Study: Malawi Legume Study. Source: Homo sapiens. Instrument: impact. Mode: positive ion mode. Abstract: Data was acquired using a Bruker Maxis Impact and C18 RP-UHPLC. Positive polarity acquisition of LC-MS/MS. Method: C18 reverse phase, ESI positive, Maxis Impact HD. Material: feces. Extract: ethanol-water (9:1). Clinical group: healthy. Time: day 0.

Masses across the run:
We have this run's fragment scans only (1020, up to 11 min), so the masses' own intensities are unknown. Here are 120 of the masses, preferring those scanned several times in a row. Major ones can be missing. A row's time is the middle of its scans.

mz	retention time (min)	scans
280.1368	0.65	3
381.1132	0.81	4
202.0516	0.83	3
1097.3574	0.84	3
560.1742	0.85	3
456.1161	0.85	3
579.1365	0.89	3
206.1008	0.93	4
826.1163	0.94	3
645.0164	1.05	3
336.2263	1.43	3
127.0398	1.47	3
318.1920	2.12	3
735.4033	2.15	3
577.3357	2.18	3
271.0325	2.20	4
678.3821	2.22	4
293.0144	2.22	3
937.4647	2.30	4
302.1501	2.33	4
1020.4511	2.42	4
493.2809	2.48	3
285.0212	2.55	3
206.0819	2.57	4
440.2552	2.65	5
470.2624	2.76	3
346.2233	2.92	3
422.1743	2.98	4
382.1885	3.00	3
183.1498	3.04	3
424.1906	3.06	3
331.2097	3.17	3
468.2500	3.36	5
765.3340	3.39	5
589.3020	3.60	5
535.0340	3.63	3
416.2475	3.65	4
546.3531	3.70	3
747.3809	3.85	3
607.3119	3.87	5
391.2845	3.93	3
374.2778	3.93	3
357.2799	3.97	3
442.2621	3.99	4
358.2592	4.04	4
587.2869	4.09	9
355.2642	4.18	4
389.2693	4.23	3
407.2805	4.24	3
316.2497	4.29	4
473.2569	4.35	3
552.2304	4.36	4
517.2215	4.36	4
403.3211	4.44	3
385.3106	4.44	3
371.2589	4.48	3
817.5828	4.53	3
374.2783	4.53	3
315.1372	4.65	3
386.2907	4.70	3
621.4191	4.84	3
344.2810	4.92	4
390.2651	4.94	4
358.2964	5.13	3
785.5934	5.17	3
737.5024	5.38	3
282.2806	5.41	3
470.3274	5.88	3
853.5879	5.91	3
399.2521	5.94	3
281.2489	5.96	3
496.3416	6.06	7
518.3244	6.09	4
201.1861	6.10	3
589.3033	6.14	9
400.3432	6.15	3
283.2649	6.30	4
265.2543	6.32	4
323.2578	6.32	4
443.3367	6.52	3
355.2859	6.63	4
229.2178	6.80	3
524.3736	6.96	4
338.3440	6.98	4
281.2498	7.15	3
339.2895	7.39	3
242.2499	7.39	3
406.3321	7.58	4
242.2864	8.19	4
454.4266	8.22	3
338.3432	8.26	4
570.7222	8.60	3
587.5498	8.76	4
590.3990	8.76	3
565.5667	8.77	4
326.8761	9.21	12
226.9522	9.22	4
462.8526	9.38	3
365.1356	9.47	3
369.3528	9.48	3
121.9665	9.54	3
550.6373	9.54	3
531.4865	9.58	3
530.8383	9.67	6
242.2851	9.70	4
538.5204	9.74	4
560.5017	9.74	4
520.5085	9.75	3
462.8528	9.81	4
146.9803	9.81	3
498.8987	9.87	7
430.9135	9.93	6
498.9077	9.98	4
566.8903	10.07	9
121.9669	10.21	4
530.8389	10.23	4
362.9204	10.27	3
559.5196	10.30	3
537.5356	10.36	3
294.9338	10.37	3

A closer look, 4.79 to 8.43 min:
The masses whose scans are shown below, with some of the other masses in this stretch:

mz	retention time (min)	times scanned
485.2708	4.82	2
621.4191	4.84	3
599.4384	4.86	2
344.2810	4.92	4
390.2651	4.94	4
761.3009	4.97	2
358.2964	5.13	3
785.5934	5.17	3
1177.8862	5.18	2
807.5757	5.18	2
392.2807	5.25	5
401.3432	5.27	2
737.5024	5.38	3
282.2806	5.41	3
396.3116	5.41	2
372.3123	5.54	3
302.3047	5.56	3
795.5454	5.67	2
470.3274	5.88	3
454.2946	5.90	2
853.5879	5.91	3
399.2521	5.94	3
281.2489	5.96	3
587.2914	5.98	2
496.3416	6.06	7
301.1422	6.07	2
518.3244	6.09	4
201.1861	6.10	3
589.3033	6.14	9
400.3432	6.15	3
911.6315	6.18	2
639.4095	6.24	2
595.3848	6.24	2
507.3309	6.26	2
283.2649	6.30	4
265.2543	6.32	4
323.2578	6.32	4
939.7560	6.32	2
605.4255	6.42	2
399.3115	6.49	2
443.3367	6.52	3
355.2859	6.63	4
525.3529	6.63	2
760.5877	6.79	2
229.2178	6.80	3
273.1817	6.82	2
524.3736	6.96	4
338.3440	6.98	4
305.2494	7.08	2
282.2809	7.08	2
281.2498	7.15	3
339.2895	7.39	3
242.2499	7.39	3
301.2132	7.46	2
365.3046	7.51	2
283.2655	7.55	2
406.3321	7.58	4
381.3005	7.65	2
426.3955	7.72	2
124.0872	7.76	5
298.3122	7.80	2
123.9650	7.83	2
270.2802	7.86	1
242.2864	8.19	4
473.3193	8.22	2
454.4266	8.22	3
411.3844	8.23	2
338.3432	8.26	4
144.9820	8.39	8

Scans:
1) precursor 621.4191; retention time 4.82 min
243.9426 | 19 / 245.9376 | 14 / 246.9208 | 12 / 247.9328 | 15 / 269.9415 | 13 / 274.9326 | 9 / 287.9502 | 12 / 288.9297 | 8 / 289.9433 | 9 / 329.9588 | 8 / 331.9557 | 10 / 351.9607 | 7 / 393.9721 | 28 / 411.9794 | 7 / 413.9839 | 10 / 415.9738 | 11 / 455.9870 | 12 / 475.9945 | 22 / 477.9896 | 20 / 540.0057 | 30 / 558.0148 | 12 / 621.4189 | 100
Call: Tentative composition C30H62NaO11+. Another ion of the same compound would help confirm this. Some main peaks are unassigned, so the spectrum may be mixed.

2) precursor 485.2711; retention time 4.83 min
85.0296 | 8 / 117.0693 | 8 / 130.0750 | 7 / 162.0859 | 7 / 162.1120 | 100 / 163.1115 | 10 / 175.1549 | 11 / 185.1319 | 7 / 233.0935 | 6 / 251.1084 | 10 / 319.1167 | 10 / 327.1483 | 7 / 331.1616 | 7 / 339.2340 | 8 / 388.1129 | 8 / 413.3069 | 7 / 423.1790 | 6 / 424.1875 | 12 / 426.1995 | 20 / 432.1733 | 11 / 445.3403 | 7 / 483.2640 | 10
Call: Neutral losses: C3H9N to 426.1995. Fragments with one fitting formula: 85.0296 C4H5O2+.

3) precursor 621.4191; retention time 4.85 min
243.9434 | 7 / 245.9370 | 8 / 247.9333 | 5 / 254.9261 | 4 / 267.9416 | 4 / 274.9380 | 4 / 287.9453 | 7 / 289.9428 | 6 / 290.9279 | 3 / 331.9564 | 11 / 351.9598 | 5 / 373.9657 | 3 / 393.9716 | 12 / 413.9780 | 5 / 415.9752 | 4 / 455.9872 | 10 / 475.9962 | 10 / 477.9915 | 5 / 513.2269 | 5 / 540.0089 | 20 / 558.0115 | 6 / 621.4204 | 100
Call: Composition C30H62NaO11+; not identified further. Another ion of the same compound would help confirm this.

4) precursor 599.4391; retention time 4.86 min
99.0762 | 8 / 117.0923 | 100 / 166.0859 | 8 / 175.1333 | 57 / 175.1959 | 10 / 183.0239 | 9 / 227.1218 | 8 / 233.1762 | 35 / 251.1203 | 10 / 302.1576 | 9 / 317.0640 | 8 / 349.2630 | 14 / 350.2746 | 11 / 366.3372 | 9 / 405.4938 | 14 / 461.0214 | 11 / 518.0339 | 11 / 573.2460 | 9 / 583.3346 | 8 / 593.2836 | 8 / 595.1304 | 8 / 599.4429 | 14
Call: [M+H]+ of C30H62O11; best candidate, uncertain: PPG (10), CC(O)COC(C)COC(C)COC(C)COC(C)COC(C)COC(C)COC(C)COC(C)COC(C)CO. Confidence 0.51. Likely class: Organooxygen compounds.
Peaks: 117.0923 = C6H13O2+; 175.1333 = C9H19O3+; 233.1762 = C12H25O4+; 599.4429 = C30H63O11+ precursor
Structure candidates for C30H62O11 [M+H]+, most likely first: PPG (10), CC(O)COC(C)COC(C)COC(C)COC(C)COC(C)COC(C)COC(C)COC(C)COC(C)CO: 0.51; CC(O)COC(C)COC(C)COC(C)COC(C)COCC(C)OCC(C)OCC(C)OCC(C)OCC(C)O: 0.18; other: 0.31

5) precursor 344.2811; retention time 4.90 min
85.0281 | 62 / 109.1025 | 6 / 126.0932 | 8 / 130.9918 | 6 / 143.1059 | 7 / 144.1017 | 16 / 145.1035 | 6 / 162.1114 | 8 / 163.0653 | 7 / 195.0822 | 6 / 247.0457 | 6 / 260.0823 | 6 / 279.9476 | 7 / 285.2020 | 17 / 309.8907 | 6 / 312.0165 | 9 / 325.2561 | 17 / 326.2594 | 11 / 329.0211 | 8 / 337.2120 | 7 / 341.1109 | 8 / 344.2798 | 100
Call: Tentative composition C19H38NO4+.

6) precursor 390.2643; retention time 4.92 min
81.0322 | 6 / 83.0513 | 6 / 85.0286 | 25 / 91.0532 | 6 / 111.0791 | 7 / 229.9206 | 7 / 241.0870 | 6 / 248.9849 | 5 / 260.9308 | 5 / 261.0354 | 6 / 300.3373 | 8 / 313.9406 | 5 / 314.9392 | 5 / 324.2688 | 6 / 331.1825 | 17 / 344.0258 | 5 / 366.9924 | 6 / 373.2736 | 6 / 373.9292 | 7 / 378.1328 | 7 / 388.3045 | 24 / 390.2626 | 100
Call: Tentative composition C23H36NO4+.

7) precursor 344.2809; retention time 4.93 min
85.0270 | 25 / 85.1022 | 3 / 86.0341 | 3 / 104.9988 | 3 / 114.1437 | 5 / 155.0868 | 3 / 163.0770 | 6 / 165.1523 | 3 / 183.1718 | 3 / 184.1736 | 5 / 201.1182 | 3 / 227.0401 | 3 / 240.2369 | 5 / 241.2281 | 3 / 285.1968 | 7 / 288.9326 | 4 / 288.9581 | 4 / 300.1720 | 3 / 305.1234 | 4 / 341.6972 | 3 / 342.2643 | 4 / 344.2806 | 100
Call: Composition C19H38NO4+; not identified further. A better scan would help confirm this.

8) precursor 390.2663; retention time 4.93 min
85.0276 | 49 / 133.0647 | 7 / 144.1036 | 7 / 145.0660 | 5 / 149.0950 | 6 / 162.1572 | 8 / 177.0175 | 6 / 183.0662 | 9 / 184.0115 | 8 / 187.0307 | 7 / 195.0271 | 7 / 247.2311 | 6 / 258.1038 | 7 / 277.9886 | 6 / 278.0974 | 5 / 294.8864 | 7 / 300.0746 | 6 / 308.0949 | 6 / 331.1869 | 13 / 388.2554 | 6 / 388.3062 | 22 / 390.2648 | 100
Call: Composition C23H36NO4+; not identified further. A better scan would help confirm this.

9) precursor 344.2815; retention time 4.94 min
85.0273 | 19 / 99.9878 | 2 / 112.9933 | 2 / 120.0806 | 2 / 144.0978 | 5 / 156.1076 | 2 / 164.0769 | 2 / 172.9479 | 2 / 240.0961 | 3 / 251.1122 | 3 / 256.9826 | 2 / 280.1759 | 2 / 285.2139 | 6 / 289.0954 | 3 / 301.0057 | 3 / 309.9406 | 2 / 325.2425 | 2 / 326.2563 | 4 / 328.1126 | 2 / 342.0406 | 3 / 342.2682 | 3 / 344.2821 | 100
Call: Composition C19H38NO4+; not identified further. A better scan would help confirm this.

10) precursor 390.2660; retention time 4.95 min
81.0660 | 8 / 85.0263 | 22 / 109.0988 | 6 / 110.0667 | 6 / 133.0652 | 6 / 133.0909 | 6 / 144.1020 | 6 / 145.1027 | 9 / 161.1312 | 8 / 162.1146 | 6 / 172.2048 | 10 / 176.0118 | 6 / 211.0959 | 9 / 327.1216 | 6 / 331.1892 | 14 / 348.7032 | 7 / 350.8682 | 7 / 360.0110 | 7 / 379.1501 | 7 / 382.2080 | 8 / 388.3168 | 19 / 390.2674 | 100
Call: Tentative composition C23H36NO4+. A better scan would help confirm this.

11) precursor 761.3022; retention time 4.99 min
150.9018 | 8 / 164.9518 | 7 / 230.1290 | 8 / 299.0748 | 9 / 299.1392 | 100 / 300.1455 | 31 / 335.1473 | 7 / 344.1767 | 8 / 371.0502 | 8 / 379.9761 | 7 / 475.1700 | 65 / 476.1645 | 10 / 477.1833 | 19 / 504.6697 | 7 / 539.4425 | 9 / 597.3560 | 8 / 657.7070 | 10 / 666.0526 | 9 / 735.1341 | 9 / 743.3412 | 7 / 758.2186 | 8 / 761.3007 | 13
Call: Tentative composition C39H45N4O12+. A better scan would help confirm this. Confidence 0.83.
Peaks: 230.1290 = C13H16N3O+; 299.1392 = C17H19N2O3+; 344.1767 = C22H22N3O+; 761.3007 = C39H45N4O12+ precursor
Structure candidates for C39H44N4O12 [M+H]+, most likely first: Bilirubin glucuronide, C=CC1=C(C)C(=Cc2[nH]c(Cc3[nH]c(C=C4NC(=O)C(C)=C4C=C)c(C)c3CCC(=O)O)c(CCC(=O)OC3OC(C(=O)O)C(O)C(O)C3O)c2C)NC1=O: 0.17; mono(glucosyluronic acid)bilirubin, C=CC1=C(C)C(=Cc2[nH]c(Cc3[nH]c(C=C4NC(=O)C(C)=C4C=C)c(C)c3CCC(=O)OC3OC(C(=O)O)C(O)C(O)C3O)c(CCC(=O)O)c2C)NC1=O: 0.10; C=CC1=C(C)C(=Cc2[nH]c(Cc3[nH]c(C=C4NC(=O)C(C)=C4C=C)c(C)c3CCC(=O)O)c(CCC(=O)OC3C(O)OC(C(=O)O)C(O)C3O)c2C)NC1=O: 0.05; other: 0.68

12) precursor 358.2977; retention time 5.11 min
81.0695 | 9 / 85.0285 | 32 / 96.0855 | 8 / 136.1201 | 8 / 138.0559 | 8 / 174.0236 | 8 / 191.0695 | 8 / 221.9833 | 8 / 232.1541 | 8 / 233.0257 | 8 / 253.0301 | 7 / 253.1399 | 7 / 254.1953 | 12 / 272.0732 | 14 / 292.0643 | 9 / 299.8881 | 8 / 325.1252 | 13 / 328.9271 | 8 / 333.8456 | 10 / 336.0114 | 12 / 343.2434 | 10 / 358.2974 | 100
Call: Tentative composition C20H40NO4+. A better scan would help confirm this.

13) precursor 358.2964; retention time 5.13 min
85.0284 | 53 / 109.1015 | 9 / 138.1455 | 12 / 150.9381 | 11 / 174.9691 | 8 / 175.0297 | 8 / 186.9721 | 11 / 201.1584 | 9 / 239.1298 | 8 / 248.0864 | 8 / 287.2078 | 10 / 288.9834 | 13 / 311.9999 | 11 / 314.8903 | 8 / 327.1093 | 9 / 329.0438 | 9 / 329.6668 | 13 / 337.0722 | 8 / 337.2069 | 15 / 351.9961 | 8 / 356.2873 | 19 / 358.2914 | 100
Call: Fragments with one fitting formula: 109.1015 C8H13+, 85.0284 C4H5O2+.

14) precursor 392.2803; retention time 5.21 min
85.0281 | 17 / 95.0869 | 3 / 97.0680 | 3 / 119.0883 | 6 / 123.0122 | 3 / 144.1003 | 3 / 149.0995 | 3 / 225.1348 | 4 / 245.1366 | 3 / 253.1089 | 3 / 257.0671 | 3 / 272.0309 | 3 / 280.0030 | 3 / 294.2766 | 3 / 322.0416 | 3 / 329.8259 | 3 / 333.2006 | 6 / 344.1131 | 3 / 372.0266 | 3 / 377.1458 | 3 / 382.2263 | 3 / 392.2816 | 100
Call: Tentative composition C23H38NO4+.

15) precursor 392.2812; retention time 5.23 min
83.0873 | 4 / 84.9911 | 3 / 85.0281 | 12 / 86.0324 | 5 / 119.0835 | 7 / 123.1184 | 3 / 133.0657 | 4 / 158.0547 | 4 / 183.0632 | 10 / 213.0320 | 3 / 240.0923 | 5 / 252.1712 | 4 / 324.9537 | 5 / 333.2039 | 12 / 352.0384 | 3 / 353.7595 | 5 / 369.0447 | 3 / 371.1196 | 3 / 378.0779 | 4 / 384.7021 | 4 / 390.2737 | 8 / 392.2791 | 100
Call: Tentative composition C23H38NO4+.

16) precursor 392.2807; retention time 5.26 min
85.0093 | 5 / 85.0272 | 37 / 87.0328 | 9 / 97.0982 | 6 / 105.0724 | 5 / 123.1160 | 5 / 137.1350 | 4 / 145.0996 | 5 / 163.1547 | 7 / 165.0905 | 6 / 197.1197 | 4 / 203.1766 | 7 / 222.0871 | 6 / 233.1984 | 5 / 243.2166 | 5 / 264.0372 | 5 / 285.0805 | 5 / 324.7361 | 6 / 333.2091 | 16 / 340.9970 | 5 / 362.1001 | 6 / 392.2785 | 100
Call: Tentative composition C23H38NO4+.

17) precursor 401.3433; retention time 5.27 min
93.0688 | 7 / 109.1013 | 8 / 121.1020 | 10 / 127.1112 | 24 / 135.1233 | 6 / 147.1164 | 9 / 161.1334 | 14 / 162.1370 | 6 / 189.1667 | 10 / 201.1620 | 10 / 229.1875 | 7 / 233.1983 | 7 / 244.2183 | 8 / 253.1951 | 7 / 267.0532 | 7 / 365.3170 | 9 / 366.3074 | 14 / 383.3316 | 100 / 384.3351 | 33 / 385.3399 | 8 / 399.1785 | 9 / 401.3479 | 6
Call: Ion C27H45O2+, likely [M+H]+ of C27H44O2; structure open. Confidence 0.76. Likely class: Steroids and steroid derivatives.
Peaks: 93.0688 = C7H9+; 109.1013 = C8H13+; 121.1020 = C9H13+; 127.1112 = C8H15O+; 147.1164 = C11H15+; 161.1334 = C12H17+; 383.3316 = C27H43O+
Structure candidates for C27H44O2 [M+H]+, most likely first: alfacalcidol, C=C1C(=CC=C2CCCC3(C)C2CCC3C(C)CCCC(C)C)CC(O)CC1O: 0.14; 3beta-hydroxy-5-cholesten-26-al, CC(C=O)CCCC(C)C1CCC2C3CC=C4CC(O)CCC4(C)C3CCC12C: 0.09; CC(=O)CCCCC(C)C1CCC2C3CC=C4CC(O)CCC4(C)C3CCC12C (in silico): 0.06; 25-epoxycholesterol, CC(CCC1OC1(C)C)C1CCC2C3CC=C4CC(O)CCC4(C)C3CCC12C: 0.03; other: 0.68

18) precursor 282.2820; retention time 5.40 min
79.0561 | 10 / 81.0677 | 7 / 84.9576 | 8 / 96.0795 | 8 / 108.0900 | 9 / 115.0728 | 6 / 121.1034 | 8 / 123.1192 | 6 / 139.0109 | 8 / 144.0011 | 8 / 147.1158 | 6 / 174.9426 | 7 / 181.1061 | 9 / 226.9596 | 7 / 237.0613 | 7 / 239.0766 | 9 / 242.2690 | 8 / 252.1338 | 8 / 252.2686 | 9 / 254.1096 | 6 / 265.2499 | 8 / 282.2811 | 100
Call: Tentative composition C18H36NO+. A better scan would help confirm this.

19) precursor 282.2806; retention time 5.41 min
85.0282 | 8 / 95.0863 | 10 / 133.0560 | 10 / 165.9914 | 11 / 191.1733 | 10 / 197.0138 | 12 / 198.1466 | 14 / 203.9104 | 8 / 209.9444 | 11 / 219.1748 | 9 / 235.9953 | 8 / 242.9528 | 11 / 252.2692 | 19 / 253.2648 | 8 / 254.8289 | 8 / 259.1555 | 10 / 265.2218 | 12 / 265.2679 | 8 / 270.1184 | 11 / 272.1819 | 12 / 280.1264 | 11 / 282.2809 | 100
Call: Tentative composition C18H36NO+.

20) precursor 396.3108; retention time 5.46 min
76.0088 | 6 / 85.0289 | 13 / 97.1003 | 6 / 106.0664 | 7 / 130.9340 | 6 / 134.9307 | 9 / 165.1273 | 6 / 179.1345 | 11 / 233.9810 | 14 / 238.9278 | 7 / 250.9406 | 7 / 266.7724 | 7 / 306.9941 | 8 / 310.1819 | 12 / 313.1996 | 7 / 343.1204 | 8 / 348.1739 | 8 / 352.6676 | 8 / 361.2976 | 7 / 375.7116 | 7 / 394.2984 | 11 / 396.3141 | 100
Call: Tentative composition C23H42NO4+.

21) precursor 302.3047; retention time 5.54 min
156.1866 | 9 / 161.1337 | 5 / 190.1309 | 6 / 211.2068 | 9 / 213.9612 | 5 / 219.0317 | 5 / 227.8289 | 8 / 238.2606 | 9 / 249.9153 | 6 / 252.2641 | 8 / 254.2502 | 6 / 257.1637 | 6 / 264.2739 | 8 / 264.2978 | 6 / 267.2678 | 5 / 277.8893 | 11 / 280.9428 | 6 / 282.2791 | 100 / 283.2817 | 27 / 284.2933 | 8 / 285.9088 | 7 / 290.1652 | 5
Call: Tentative composition C18H40NO2+.

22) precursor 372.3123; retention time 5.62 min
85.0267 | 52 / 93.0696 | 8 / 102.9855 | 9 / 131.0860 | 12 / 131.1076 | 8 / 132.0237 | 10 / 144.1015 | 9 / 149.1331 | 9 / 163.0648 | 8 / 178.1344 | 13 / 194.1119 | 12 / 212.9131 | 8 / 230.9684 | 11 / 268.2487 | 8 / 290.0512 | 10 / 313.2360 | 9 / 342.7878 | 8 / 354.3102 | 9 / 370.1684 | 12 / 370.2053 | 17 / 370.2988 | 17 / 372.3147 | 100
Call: Fragments with one fitting formula: 149.1331 C11H17+, 131.1076 C7H15O2+, 131.0860 C10H11+, 93.0696 C7H9+.

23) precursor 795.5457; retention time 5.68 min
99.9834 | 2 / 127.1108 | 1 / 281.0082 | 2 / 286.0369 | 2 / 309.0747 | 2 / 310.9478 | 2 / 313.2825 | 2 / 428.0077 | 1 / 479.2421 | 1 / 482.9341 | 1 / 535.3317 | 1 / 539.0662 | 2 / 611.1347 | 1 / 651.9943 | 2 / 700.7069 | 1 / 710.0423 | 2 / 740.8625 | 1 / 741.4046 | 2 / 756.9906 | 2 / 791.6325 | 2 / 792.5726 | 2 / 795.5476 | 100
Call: Tentative composition C43H81NaO9P+. Another ion of the same compound would help confirm this.

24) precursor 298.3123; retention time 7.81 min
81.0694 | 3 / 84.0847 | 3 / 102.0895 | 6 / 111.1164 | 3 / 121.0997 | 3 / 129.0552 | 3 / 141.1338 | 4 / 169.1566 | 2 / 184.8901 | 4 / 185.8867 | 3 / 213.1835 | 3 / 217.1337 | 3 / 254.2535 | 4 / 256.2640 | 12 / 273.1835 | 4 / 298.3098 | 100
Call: Composition C19H40NO+; not identified further. A better scan would help confirm this.

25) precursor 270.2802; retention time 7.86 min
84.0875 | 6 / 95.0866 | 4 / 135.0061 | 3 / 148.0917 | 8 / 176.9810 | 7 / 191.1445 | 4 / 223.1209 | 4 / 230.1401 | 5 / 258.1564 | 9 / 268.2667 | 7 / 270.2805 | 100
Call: Tentative composition C17H36NO+. A better scan would help confirm this.

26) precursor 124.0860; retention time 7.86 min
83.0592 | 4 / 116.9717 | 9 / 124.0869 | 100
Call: Composition C6H10N3+; not identified further. A better scan would help confirm this.

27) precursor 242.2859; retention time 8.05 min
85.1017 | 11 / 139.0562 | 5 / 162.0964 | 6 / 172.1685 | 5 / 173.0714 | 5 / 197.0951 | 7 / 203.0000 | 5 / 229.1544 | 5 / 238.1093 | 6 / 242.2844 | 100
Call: Composition C16H36N+; not identified further. A better scan would help confirm this.

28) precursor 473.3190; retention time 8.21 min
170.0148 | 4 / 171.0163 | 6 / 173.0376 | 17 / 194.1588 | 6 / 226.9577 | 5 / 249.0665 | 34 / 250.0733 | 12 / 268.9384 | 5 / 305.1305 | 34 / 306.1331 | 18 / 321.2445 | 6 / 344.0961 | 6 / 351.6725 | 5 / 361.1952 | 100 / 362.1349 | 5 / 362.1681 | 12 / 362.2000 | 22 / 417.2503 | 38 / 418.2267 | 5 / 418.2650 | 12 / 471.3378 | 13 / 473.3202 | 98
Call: Ion C29H46O3P+, likely [M+H]+ of C29H45O3P; structure open. Confidence 0.90. Likely class: Benzene and substituted derivatives.
Peaks: 249.0665 = C13H14O3P+; 305.1305 = C17H22O3P+; 361.1952 = C21H30O3P+; 473.3202 = C29H46O3P+ precursor
Structure candidates for C29H45O3P [M+H]+, most likely first: CC(C)(C)c1ccc(OP(C)(=O)Oc2ccc(C(C)(C)C)cc2C(C)(C)C)c(C(C)(C)C)c1: 0.25; bis(2,4-ditert-butylphenyl) methyl phosphite, COP(Oc1ccc(C(C)(C)C)cc1C(C)(C)C)Oc1ccc(C(C)(C)C)cc1C(C)(C)C: 0.14; Cc1cc(C(C)(C)C)c(OP(O)Oc2ccc(C(C)(C)C)cc2C(C)(C)C)c(C(C)(C)C)c1: 0.11; other: 0.50

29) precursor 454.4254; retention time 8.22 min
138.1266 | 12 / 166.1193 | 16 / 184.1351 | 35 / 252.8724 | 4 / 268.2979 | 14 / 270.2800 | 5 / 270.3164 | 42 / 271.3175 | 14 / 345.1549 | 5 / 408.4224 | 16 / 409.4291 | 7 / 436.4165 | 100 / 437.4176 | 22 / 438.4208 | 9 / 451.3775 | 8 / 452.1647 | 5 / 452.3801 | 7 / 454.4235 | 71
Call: Ion C28H56NO3+, likely [M+H]+ of C28H55NO3; structure open. A better scan would help confirm this. Confidence 0.75.
Peaks: 138.1266 = C9H16N+; 268.2979 = C18H38N+; 270.2800 = C17H36NO+; 270.3164 = C18H40N+; 408.4224 = C27H54NO+; 436.4165 = C28H54NO2+; 454.4235 = C28H56NO3+ precursor
Structure candidates for C28H55NO3 [M+H]+, most likely first: 10-(octadecylamino)-10-oxodecanoic acid, CCCCCCCCCCCCCCCCCCNC(=O)CCCCCCCCC(=O)O: 0.13; 4-(didodecylamino)-4-oxobutanoic acid, CCCCCCCCCCCCN(CCCCCCCCCCCC)C(=O)CCC(=O)O: 0.03; other: 0.84

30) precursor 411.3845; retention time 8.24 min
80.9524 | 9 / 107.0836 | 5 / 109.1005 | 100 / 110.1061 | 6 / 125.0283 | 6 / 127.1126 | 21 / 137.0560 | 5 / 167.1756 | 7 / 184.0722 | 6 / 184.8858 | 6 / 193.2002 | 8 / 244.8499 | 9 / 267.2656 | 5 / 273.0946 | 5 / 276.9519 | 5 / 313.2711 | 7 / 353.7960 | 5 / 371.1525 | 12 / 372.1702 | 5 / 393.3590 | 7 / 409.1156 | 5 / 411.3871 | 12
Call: Tentative composition C26H51O3+. Confidence 0.65.
Peaks: 109.1005 = C8H13+; 127.1126 = C8H15O+; 411.3871 = C26H51O3+ precursor

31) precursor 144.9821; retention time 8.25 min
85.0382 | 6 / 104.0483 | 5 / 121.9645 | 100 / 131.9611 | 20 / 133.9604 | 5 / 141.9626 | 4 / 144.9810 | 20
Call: Reads as inorganic or metal-containing ion. Confidence 0.80.

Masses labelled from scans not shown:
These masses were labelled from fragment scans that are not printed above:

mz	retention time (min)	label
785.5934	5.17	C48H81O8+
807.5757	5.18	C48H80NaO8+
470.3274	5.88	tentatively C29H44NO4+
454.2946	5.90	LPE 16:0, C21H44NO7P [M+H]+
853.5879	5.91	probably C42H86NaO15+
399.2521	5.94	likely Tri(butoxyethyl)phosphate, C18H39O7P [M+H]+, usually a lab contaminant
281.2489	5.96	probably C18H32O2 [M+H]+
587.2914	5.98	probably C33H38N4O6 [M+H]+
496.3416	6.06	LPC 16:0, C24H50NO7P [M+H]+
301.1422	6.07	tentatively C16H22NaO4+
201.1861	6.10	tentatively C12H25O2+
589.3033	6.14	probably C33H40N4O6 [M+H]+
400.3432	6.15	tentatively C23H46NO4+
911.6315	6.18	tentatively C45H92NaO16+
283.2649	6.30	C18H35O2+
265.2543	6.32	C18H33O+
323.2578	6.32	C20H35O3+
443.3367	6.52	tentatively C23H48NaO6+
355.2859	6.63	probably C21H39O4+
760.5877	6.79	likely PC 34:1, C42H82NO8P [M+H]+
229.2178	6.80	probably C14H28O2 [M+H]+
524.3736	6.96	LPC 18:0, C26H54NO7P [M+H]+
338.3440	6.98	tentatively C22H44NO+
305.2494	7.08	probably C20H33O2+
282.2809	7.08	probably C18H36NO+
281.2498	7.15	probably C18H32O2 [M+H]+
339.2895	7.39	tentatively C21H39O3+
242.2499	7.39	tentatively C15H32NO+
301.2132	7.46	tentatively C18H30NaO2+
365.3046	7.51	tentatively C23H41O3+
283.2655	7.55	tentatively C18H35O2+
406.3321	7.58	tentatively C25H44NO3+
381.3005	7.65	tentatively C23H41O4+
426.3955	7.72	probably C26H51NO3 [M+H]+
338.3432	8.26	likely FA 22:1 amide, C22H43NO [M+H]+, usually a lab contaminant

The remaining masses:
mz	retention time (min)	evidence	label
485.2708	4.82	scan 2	not assigned
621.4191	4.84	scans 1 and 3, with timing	probably [M+Na]+ of the molecule that gives 599.4384 (tentatively PPG (10)), usually a lab contaminant
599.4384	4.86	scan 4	tentatively PPG (10), C30H62O11 [M+H]+, usually a lab contaminant
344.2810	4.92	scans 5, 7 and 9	tentatively C19H38NO4+
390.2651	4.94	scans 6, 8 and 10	tentatively C23H36NO4+
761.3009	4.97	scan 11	tentatively C39H45N4O12+
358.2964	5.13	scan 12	tentatively C20H40NO4+
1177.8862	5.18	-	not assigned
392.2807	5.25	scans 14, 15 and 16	tentatively C23H38NO4+
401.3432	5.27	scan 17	probably C27H44O2 [M+H]+
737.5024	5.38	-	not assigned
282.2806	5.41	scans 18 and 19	tentatively C18H36NO+
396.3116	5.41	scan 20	tentatively C23H42NO4+
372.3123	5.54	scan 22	not assigned
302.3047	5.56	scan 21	tentatively C18H40NO2+
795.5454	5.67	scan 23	tentatively C43H81NaO9P+
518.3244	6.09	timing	probably [M+Na]+ of the molecule that gives 496.3416 (LPC 16:0)
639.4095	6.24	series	likely an ethoxylated polymer, in a series with steps of C2H4O
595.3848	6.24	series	likely an ethoxylated polymer, in a series with steps of C2H4O
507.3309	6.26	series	likely an ethoxylated polymer, in a series with steps of C2H4O
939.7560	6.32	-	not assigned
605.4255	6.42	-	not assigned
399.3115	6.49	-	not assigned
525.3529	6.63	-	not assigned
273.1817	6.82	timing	probably [M+2Na-H]+ of the molecule that gives 229.2178 (C14H28O2)
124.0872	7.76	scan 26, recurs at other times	probably C6H10N3+ (perhaps background, or a peak's tail)
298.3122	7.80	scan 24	probably C19H40NO+
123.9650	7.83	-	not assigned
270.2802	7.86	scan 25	tentatively C17H36NO+
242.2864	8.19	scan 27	probably C16H36N+
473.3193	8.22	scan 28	probably C29H45O3P [M+H]+
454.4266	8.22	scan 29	probably C28H55NO3 [M+H]+
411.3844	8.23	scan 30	tentatively C26H51O3+
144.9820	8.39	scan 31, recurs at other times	probably an inorganic or metal-containing ion (perhaps background, or a peak's tail)

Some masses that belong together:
- At 4.86 min, 2 masses probably come from one molecule, tentatively PPG (10) (C30H62O11), usually a lab contaminant: 599.4384 [M+H]+ and 621.4191 [M+Na]+.
- At 6.06 min, 2 masses probably come from one molecule, LPC 16:0 (C24H50NO7P): 496.3416 [M+H]+ and 518.3244 [M+Na]+.
- At 6.80 min, 2 masses probably come from one molecule, C14H28O2: 229.2178 [M+H]+ and 273.1817 [M+2Na-H]+.